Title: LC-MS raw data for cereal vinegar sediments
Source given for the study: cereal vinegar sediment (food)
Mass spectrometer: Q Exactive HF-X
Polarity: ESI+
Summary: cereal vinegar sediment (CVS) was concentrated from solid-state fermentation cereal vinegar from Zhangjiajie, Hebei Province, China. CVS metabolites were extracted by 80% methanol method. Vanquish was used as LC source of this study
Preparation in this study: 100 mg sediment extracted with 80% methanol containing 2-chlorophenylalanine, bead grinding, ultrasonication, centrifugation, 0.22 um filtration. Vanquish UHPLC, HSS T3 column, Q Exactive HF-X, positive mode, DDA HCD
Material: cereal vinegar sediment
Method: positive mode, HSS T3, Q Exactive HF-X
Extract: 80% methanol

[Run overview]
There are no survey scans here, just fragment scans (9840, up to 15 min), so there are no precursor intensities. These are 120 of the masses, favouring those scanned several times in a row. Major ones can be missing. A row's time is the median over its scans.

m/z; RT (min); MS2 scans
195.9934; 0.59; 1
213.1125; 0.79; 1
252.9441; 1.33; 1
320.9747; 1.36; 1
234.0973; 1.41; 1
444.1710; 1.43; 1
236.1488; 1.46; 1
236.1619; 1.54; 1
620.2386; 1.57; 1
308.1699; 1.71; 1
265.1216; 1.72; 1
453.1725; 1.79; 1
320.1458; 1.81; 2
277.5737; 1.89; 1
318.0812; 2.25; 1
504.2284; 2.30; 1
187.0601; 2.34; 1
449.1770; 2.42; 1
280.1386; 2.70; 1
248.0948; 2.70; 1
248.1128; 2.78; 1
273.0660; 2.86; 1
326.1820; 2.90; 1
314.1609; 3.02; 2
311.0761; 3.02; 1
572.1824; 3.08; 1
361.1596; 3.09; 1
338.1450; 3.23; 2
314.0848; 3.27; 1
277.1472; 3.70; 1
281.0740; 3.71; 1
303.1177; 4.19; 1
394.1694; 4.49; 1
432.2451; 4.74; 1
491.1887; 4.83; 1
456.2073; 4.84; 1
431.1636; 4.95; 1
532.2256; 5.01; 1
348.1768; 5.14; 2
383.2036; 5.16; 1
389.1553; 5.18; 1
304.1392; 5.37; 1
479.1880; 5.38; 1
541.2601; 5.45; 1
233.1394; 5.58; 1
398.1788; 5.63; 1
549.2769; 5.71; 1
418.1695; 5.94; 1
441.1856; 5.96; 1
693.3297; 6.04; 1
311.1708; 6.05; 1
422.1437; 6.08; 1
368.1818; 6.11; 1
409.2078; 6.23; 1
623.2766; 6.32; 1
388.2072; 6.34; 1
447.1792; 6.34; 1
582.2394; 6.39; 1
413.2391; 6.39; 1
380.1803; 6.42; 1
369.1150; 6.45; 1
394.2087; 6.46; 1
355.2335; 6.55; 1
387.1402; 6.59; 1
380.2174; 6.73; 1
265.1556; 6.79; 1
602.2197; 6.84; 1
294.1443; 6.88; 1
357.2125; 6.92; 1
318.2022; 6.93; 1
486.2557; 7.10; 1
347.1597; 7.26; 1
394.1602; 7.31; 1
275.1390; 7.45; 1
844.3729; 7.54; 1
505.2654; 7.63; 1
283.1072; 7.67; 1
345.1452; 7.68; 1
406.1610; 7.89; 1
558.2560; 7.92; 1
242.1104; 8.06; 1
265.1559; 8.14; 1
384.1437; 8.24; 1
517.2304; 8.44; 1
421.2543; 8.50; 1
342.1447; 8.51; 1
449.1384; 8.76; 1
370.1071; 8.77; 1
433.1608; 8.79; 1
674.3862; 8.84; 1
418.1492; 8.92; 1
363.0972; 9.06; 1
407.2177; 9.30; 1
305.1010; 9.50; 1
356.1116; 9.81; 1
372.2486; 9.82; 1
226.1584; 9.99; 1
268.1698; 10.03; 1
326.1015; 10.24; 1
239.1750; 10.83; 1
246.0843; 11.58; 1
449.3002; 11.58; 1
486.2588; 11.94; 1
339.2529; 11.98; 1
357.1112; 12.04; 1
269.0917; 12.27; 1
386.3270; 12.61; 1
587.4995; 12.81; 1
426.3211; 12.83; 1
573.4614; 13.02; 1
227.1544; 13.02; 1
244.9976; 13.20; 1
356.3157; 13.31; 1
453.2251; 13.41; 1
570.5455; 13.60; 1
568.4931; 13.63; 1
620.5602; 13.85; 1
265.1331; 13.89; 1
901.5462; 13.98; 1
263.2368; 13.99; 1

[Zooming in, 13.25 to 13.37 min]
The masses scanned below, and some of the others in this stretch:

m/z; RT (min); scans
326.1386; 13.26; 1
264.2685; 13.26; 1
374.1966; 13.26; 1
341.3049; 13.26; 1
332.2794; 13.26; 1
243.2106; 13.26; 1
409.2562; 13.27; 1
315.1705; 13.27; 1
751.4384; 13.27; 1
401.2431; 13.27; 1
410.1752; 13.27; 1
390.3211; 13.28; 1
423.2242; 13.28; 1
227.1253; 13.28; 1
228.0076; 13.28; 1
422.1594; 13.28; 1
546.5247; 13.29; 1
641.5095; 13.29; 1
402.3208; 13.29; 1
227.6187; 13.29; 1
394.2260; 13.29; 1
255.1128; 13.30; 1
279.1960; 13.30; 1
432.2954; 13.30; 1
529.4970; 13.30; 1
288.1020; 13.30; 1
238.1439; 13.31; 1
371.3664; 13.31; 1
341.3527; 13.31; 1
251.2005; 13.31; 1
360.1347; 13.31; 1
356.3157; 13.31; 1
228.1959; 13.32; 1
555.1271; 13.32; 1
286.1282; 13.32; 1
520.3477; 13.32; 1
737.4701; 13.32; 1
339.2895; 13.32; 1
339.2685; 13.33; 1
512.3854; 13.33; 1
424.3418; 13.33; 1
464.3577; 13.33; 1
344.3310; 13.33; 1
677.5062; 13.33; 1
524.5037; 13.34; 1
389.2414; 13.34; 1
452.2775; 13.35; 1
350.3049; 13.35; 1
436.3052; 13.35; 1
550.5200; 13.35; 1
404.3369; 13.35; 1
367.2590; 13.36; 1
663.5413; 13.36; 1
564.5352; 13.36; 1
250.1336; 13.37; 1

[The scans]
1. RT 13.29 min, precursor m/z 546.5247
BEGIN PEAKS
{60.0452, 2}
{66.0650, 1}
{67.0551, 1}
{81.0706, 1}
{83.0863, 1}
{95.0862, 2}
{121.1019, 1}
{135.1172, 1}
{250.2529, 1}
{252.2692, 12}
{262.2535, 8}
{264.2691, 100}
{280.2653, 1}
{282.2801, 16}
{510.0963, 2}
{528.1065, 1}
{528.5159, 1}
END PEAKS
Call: ceramide; Cer 18:1;O2/18:1; C36H69NO3; [M+H-H2O]+.
Assigned peaks:
282.2801 C18H36NO+
264.2691 C18H34N+
262.2535 C18H32N+
252.2692 C17H34N+

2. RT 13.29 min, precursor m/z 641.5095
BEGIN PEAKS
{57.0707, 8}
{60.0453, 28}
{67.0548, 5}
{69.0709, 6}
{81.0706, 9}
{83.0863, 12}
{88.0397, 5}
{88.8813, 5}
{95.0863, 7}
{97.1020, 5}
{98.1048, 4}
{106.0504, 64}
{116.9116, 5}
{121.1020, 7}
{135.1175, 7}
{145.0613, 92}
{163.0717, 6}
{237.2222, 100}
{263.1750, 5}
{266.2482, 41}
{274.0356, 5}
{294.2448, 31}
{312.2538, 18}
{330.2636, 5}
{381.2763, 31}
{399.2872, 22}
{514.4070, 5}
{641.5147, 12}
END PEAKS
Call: C36H69N2O7+; most likely C36H68N2O7 as [M+H]+. No structure assigned. (p = 0.98). Likely class: Carboxylic acids and derivatives.
Assigned peaks:
641.5147 C36H69N2O7+ precursor
399.2872 C21H39N2O5+
381.2763 C21H37N2O4+
312.2538 C18H34NO3+
294.2448 C18H32NO2+
266.2482 C17H32NO+
237.2222 C16H29O+
163.0717 C5H11N2O4+
145.0613 C5H9N2O3+
135.1175 C10H15+
121.1020 C9H13+
106.0504 C3H8NO3+
97.1020 C7H13+
95.0863 C7H11+
88.0397 C3H6NO2+
83.0863 C6H11+
81.0706 C6H9+
69.0709 C5H9+
67.0548 C5H7+
60.0453 C2H6NO+
57.0707 C4H9+
Chance of each structure for C36H68N2O7 [M+H]+:
CC(C)CCCCCCCCCCCC(=O)OC(CCCCCCCCCCC(C)C)CC(=O)NCC(=O)NC(CO)C(=O)O 0.10
Topostin D (D640), CCCCCCCCCCCCCC(CC(=O)NCC(=O)NC(CO)C(=O)O)OC(=O)CCCCCCCCCCCC(C)C 0.08
none of these 0.82

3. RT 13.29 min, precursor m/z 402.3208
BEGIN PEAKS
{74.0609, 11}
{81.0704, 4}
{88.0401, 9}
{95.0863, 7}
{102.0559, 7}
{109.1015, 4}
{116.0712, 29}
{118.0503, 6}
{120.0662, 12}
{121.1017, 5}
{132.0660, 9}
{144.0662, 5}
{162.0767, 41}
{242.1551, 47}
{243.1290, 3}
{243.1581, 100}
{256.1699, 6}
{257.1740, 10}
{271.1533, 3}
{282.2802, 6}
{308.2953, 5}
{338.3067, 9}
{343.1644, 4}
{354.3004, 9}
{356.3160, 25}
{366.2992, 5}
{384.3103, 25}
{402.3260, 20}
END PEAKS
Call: C22H44NO5+; most likely C22H43NO5 as [M+H]+. No structure assigned.

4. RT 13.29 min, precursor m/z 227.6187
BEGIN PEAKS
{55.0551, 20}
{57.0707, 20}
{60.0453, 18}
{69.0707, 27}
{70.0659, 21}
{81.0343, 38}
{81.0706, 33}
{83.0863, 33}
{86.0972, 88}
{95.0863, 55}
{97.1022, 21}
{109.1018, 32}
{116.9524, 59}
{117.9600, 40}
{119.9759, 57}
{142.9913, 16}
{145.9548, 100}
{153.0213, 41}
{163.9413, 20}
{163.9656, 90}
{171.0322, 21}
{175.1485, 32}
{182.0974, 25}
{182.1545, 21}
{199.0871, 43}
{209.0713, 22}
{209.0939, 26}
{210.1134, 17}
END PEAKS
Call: Unknown.

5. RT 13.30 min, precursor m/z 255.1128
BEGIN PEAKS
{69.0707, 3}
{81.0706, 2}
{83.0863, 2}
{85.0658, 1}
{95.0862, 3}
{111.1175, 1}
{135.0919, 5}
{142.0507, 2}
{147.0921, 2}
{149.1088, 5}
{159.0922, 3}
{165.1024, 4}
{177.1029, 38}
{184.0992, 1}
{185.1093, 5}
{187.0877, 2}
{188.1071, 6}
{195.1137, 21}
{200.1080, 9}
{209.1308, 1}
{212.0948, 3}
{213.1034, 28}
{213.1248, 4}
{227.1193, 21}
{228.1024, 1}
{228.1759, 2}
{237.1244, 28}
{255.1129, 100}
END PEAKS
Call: Ion formula probably C15H15N2O2+. This spectrum alone may not be enough to confirm it.

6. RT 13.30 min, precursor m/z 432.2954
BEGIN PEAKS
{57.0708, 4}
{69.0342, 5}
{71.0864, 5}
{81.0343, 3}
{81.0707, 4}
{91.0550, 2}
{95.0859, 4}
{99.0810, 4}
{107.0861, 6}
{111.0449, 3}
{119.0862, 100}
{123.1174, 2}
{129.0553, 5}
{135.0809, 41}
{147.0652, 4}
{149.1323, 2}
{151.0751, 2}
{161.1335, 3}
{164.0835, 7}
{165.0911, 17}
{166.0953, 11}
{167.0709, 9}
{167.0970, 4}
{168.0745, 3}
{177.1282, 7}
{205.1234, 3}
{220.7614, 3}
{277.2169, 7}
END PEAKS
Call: Candidate ion formulas, none certain: C22H42NO7+, score 0.62. Assuming C22H42NO7+: fragments: 177.1282 C12H17O+, 167.0709 C9H11O3+, 165.0911 C10H13O2+, 135.0809 C9H11O+, 129.0553 C6H9O3+, 119.0862 C9H11+, 107.0861 C8H11+, 95.0859 C7H11+, 71.0864 C5H11+, 69.0342 C4H5O+, 57.0708 C4H9+.

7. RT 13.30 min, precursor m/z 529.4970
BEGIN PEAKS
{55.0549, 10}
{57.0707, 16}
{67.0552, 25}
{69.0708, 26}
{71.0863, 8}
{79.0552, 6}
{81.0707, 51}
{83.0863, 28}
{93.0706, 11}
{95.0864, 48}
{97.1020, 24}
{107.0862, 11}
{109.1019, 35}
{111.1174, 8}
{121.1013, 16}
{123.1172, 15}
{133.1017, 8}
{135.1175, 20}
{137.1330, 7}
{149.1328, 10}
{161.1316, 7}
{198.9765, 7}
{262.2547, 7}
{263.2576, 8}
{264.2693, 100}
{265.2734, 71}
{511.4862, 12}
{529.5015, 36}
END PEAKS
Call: Ion formula C36H65O2+; adduct and structure open. (p = 0.94). Likely class: Fatty Acyls.
Assigned peaks:
529.5015 C36H65O2+ precursor
149.1328 C11H17+
137.1330 C10H17+
135.1175 C10H15+
133.1017 C10H13+
123.1172 C9H15+
121.1013 C9H13+
111.1174 C8H15+
109.1019 C8H13+
107.0862 C8H11+
97.1020 C7H13+
95.0864 C7H11+
93.0706 C7H9+
83.0863 C6H11+
81.0707 C6H9+
79.0552 C6H7+
71.0863 C5H11+
69.0708 C5H9+
67.0552 C5H7+
57.0707 C4H9+
55.0549 C4H7+

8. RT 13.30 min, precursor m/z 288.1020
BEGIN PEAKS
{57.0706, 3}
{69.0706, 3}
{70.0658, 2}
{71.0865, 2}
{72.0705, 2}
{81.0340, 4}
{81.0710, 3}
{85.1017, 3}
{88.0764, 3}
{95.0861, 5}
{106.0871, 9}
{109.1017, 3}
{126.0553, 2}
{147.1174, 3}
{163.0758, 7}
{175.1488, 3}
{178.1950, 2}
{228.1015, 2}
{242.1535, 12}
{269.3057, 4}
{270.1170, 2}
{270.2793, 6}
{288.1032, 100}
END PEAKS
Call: Fragments with one fitting formula: 147.1174 C11H15+, 126.0553 C6H8NO2+, 109.1017 C8H13+, 106.0871 C4H12NO2+, 95.0861 C7H11+, 88.0764 C4H10NO+, 85.1017 C6H13+, 81.0340 C5H5O+, 70.0658 C4H8N+, 69.0706 C5H9+, 57.0706 C4H9+.

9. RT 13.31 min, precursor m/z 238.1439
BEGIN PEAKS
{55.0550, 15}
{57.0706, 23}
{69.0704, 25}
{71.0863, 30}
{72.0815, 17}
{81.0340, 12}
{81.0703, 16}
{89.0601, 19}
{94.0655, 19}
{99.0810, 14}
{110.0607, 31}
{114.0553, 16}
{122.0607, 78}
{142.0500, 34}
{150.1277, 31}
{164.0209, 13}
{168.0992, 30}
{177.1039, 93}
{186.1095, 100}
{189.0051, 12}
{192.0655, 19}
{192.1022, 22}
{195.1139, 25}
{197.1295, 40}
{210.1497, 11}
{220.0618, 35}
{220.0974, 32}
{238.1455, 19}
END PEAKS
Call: Neutral losses: CO to 210.1497, C2H6O to 192.1022. Fragments with one fitting formula: 142.0500 C6H8NO3+, 122.0607 C7H8NO+, 114.0553 C5H8NO2+, 110.0607 C6H8NO+, 99.0810 C6H11O+, 94.0655 C6H8N+, 89.0601 C4H9O2+, 81.0703 C6H9+, 81.0340 C5H5O+, 72.0815 C4H10N+, 71.0863 C5H11+, 69.0704 C5H9+, 57.0706 C4H9+, 55.0550 C4H7+.

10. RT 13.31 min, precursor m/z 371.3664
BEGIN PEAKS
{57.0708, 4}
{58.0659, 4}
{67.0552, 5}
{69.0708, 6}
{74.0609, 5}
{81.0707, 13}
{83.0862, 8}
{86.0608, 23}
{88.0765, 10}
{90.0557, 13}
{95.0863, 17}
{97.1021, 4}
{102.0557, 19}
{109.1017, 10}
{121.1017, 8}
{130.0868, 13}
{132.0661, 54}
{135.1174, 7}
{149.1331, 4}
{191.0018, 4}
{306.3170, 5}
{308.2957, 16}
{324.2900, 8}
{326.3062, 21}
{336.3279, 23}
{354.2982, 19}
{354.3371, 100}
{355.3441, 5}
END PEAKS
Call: Fragments with one fitting formula: 135.1174 C10H15+, 132.0661 C5H10NO3+, 130.0868 C6H12NO2+, 121.1017 C9H13+, 109.1017 C8H13+, 102.0557 C4H8NO2+, 95.0863 C7H11+, 90.0557 C3H8NO2+, 88.0765 C4H10NO+, 86.0608 C4H8NO+, 83.0862 C6H11+, 81.0707 C6H9+.

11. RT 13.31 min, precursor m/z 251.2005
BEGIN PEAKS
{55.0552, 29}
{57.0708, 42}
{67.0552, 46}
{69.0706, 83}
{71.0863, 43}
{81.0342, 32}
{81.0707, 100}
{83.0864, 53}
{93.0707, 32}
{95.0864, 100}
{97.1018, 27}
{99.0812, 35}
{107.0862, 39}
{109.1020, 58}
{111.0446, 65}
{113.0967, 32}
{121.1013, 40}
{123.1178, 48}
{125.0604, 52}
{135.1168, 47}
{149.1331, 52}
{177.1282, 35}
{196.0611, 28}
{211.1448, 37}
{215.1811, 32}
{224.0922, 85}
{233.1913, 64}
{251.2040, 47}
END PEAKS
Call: Neutral losses: H2O to 233.1913, 2 H2O to 215.1811. Fragments with one fitting formula: 149.1331 C11H17+, 125.0604 C7H9O2+, 123.1178 C9H15+, 121.1013 C9H13+, 113.0967 C7H13O+, 111.0446 C6H7O2+, 109.1020 C8H13+, 107.0862 C8H11+, 99.0812 C6H11O+, 97.1018 C7H13+, 95.0864 C7H11+, 93.0707 C7H9+, 83.0864 C6H11+, 81.0707 C6H9+, 81.0342 C5H5O+, 71.0863 C5H11+, 69.0706 C5H9+.

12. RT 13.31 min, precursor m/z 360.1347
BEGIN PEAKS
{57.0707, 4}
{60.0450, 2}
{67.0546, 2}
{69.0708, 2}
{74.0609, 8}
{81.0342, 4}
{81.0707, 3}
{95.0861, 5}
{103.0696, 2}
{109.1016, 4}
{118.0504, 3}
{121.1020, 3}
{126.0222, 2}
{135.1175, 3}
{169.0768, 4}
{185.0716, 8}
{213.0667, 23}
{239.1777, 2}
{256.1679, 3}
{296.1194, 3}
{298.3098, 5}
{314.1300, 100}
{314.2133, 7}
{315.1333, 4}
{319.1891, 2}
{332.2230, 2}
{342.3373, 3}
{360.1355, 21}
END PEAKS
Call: Candidate ion formulas, none certain: C21H18N3O3+, score 0.59. If right, neutral C21H17N3O3, [M+H]+. Assuming C21H18N3O3+: peaks explained: 314.1300 C20H16N3O+, 213.0667 C12H9N2O2+, 185.0716 C11H9N2O+, 169.0768 C11H9N2+, 95.0861 C7H11+, 74.0609 C3H8NO+. Neutral losses: CH2O2 to 314.1300.

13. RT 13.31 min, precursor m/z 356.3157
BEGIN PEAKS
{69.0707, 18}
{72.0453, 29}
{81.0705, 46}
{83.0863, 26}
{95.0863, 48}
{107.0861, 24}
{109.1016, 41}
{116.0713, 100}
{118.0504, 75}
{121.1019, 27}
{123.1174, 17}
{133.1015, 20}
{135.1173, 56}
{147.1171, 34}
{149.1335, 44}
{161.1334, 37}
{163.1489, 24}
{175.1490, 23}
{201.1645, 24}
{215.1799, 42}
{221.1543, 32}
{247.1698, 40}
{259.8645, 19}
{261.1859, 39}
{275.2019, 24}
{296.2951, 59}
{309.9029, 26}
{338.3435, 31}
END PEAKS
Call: Ion formula probably C21H42NO3+. (p = 0.85).
Assigned peaks:
175.1490 C13H19+
163.1489 C12H19+
161.1334 C12H17+
149.1335 C11H17+
147.1171 C11H15+
135.1173 C10H15+
133.1015 C10H13+
123.1174 C9H15+
121.1019 C9H13+
109.1016 C8H13+
107.0861 C8H11+
95.0863 C7H11+
83.0863 C6H11+
81.0705 C6H9+
69.0707 C5H9+

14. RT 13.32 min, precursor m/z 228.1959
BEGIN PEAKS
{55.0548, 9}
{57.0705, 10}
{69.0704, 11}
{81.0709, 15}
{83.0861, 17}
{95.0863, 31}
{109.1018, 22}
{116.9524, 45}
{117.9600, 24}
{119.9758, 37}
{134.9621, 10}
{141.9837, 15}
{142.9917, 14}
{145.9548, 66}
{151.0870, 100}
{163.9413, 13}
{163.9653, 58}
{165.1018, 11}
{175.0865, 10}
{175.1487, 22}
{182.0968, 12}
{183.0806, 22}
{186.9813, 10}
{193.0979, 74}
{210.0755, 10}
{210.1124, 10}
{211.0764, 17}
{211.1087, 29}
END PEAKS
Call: Ion formula probably C13H26NO2+. Some main peaks are unassigned, so the spectrum may be mixed.

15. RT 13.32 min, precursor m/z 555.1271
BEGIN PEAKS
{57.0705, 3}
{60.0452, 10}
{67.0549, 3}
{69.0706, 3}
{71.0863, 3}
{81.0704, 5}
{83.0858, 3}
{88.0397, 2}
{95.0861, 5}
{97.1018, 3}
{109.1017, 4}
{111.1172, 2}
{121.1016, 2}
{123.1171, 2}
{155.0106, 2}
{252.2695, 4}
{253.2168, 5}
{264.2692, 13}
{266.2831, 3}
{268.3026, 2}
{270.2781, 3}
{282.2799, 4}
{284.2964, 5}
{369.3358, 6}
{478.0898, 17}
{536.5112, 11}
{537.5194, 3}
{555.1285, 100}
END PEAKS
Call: Fragments with one fitting formula: 123.1171 C9H15+, 121.1016 C9H13+, 111.1172 C8H15+, 109.1017 C8H13+, 97.1018 C7H13+, 95.0861 C7H11+, 88.0397 C3H6NO2+, 83.0858 C6H11+, 81.0704 C6H9+, 71.0863 C5H11+, 69.0706 C5H9+, 67.0549 C5H7+, 57.0705 C4H9+.

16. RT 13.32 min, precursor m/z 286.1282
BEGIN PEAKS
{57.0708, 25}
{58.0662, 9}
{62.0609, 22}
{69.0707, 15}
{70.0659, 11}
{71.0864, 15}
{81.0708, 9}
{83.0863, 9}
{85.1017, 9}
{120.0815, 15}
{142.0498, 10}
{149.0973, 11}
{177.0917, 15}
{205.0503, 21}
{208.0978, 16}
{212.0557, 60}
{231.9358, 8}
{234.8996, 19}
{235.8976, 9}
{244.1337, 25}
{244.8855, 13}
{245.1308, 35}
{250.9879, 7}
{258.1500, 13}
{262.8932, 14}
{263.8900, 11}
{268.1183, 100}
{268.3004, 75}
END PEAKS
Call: Neutral losses: H2O to 268.1183. Fragments with one fitting formula: 149.0973 C10H13O+, 120.0815 C8H10N+, 85.1017 C6H13+, 83.0863 C6H11+, 70.0659 C4H8N+, 69.0707 C5H9+.

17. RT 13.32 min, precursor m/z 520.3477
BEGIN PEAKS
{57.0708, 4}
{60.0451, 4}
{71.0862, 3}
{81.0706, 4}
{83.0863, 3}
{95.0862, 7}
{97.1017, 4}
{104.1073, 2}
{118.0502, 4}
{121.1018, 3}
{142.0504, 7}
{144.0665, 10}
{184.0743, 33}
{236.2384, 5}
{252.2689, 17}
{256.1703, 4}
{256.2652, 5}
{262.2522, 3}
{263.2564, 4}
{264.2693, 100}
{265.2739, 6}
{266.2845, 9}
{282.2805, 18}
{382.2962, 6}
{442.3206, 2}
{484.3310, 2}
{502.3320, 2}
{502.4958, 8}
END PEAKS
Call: Fragments with one fitting formula: 144.0665 C6H10NO3+, 142.0504 C6H8NO3+, 95.0862 C7H11+.

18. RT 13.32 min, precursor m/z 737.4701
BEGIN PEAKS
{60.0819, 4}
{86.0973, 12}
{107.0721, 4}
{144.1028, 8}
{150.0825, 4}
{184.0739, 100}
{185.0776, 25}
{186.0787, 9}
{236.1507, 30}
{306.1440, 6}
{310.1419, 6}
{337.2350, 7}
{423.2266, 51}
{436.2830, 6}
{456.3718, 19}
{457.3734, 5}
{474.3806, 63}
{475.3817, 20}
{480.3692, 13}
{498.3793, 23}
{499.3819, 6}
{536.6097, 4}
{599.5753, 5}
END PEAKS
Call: Fragments with one fitting formula: 144.1028 C7H14NO2+, 86.0973 C5H12N+.

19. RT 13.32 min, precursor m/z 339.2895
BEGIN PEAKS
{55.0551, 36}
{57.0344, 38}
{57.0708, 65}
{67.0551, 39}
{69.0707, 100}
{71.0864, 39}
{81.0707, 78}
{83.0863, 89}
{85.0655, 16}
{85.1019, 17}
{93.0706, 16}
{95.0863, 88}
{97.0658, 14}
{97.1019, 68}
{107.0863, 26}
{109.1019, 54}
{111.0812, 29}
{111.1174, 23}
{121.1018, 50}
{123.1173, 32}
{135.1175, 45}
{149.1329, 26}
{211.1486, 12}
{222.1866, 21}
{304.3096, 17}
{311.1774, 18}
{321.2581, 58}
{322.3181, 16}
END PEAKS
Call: C21H39O3+; most likely C21H40O4 as [M+H-H2O]+. No structure assigned. (p = 0.95).
Assigned peaks:
149.1329 C11H17+
135.1175 C10H15+
123.1173 C9H15+
121.1018 C9H13+
111.1174 C8H15+
111.0812 C7H11O+
109.1019 C8H13+
107.0863 C8H11+
97.1019 C7H13+
97.0658 C6H9O+
95.0863 C7H11+
93.0706 C7H9+
85.1019 C6H13+
85.0655 C5H9O+
83.0863 C6H11+
81.0707 C6H9+
71.0864 C5H11+
69.0707 C5H9+
67.0551 C5H7+
57.0708 C4H9+
57.0344 C3H5O+
55.0551 C4H7+

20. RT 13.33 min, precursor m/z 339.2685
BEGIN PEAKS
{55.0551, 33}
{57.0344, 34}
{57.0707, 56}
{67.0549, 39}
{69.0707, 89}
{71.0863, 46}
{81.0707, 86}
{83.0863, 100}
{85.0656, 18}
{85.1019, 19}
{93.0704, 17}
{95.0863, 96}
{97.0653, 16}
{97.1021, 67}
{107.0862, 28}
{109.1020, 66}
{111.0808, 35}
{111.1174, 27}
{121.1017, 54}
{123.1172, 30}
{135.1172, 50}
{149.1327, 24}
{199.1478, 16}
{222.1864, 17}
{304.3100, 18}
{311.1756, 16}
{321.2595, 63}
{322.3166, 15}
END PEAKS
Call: Ion formula probably C24H35O+. A better scan would help confirm this. (p = 0.83).
Assigned peaks:
321.2595 C24H33+ (H2O lost)
149.1327 C11H17+
135.1172 C10H15+
123.1172 C9H15+
121.1017 C9H13+
111.1174 C8H15+
111.0808 C7H11O+
109.1020 C8H13+
107.0862 C8H11+
97.1021 C7H13+
97.0653 C6H9O+
95.0863 C7H11+
93.0704 C7H9+
85.1019 C6H13+
85.0656 C5H9O+
83.0863 C6H11+
81.0707 C6H9+
71.0863 C5H11+
69.0707 C5H9+
67.0549 C5H7+
57.0707 C4H9+
57.0344 C3H5O+
55.0551 C4H7+

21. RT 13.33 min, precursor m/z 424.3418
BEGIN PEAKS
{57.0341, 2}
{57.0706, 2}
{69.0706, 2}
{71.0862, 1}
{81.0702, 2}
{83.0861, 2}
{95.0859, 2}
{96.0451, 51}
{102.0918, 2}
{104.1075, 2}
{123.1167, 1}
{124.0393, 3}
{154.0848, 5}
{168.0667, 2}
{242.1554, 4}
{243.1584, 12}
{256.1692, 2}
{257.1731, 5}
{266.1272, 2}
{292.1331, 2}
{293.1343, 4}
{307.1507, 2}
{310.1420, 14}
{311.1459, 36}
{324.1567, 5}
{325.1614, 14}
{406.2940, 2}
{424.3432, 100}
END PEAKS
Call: Ion formula probably C25H46NO4+.

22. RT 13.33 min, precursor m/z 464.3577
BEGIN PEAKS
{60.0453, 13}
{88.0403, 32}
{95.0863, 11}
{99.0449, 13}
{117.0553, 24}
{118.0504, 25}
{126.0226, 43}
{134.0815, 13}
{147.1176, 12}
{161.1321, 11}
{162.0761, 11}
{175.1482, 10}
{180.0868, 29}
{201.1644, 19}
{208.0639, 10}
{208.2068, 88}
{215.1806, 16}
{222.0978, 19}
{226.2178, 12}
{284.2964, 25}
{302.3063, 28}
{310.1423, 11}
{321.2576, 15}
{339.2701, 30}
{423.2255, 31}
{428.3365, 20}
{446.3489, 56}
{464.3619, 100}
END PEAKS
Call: C24H50NO7+; most likely C24H49NO7 as [M+H]+. No structure assigned. (p = 0.88).
Assigned peaks:
464.3619 C24H50NO7+ precursor
446.3489 C24H48NO6+ (H2O lost)
302.3063 C18H40NO2+
284.2964 C18H38NO+
226.2178 C14H28NO+
222.0978 C8H16NO6+
215.1806 C16H23+
208.2068 C14H26N+
201.1644 C15H21+
180.0868 C6H14NO5+
175.1482 C13H19+
162.0761 C6H12NO4+
147.1176 C11H15+
134.0815 C5H12NO3+
118.0504 C4H8NO3+
117.0553 C5H9O3+
99.0449 C5H7O2+
95.0863 C7H11+
88.0403 C3H6NO2+
60.0453 C2H6NO+

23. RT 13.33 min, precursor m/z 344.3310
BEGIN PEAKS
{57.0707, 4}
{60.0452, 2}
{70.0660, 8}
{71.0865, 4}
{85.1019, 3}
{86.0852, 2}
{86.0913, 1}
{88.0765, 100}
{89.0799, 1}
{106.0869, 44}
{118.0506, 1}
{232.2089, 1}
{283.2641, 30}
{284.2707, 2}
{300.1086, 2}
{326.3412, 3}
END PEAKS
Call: Fragments with one fitting formula: 106.0869 C4H12NO2+, 88.0765 C4H10NO+, 70.0660 C4H8N+.

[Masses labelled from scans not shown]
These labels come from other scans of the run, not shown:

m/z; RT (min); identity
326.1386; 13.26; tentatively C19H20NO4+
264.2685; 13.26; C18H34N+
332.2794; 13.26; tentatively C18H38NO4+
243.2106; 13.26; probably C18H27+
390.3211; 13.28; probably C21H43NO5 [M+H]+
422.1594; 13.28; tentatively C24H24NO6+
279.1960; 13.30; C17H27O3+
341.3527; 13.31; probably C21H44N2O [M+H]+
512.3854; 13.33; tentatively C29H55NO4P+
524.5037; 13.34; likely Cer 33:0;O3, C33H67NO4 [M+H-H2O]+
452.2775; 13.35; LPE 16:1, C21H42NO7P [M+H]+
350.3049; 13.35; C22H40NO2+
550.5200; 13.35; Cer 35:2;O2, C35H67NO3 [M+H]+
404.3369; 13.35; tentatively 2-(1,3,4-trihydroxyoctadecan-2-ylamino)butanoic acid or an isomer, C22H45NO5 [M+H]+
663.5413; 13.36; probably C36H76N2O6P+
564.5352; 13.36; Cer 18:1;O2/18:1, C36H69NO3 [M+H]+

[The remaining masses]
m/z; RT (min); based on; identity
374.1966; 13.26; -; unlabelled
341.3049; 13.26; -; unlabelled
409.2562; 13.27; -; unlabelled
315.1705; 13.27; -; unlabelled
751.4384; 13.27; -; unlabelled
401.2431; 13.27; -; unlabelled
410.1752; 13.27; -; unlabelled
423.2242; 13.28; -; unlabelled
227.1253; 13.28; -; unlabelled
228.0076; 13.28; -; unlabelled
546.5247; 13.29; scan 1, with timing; probably [M+H-H2O]+ of the molecule that gives 564.5352 (Cer 18:1;O2/18:1)
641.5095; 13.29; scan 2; probably C36H68N2O7 [M+H]+
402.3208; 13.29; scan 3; probably C22H43NO5 [M+H]+
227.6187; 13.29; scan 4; unlabelled
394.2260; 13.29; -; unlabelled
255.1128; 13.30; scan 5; tentatively C15H15N2O2+
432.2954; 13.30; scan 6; unlabelled
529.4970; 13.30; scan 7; C36H65O2+
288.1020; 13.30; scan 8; unlabelled
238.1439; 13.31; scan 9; unlabelled
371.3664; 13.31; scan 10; unlabelled
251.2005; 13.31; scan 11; unlabelled
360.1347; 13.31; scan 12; unlabelled
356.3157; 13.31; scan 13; tentatively C21H42NO3+
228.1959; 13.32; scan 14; tentatively C13H26NO2+ (the spectrum may be mixed)
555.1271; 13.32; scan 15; unlabelled
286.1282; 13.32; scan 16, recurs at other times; unlabelled (perhaps background, or a peak's tail)
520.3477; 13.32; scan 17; unlabelled
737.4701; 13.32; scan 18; unlabelled
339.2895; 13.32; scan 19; probably C21H40O4 [M+H-H2O]+
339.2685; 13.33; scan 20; tentatively C24H35O+
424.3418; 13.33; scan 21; tentatively C25H46NO4+
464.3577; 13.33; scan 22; probably C24H49NO7 [M+H]+
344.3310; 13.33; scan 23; unlabelled
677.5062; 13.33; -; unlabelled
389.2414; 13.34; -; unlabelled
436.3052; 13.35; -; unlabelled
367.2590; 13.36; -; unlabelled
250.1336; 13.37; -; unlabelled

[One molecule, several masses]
- At 13.36 min, 2 masses probably come from one molecule, Cer 18:1;O2/18:1 (C36H69NO3): 564.5352 [M+H]+ and 546.5247 [M+H-H2O]+.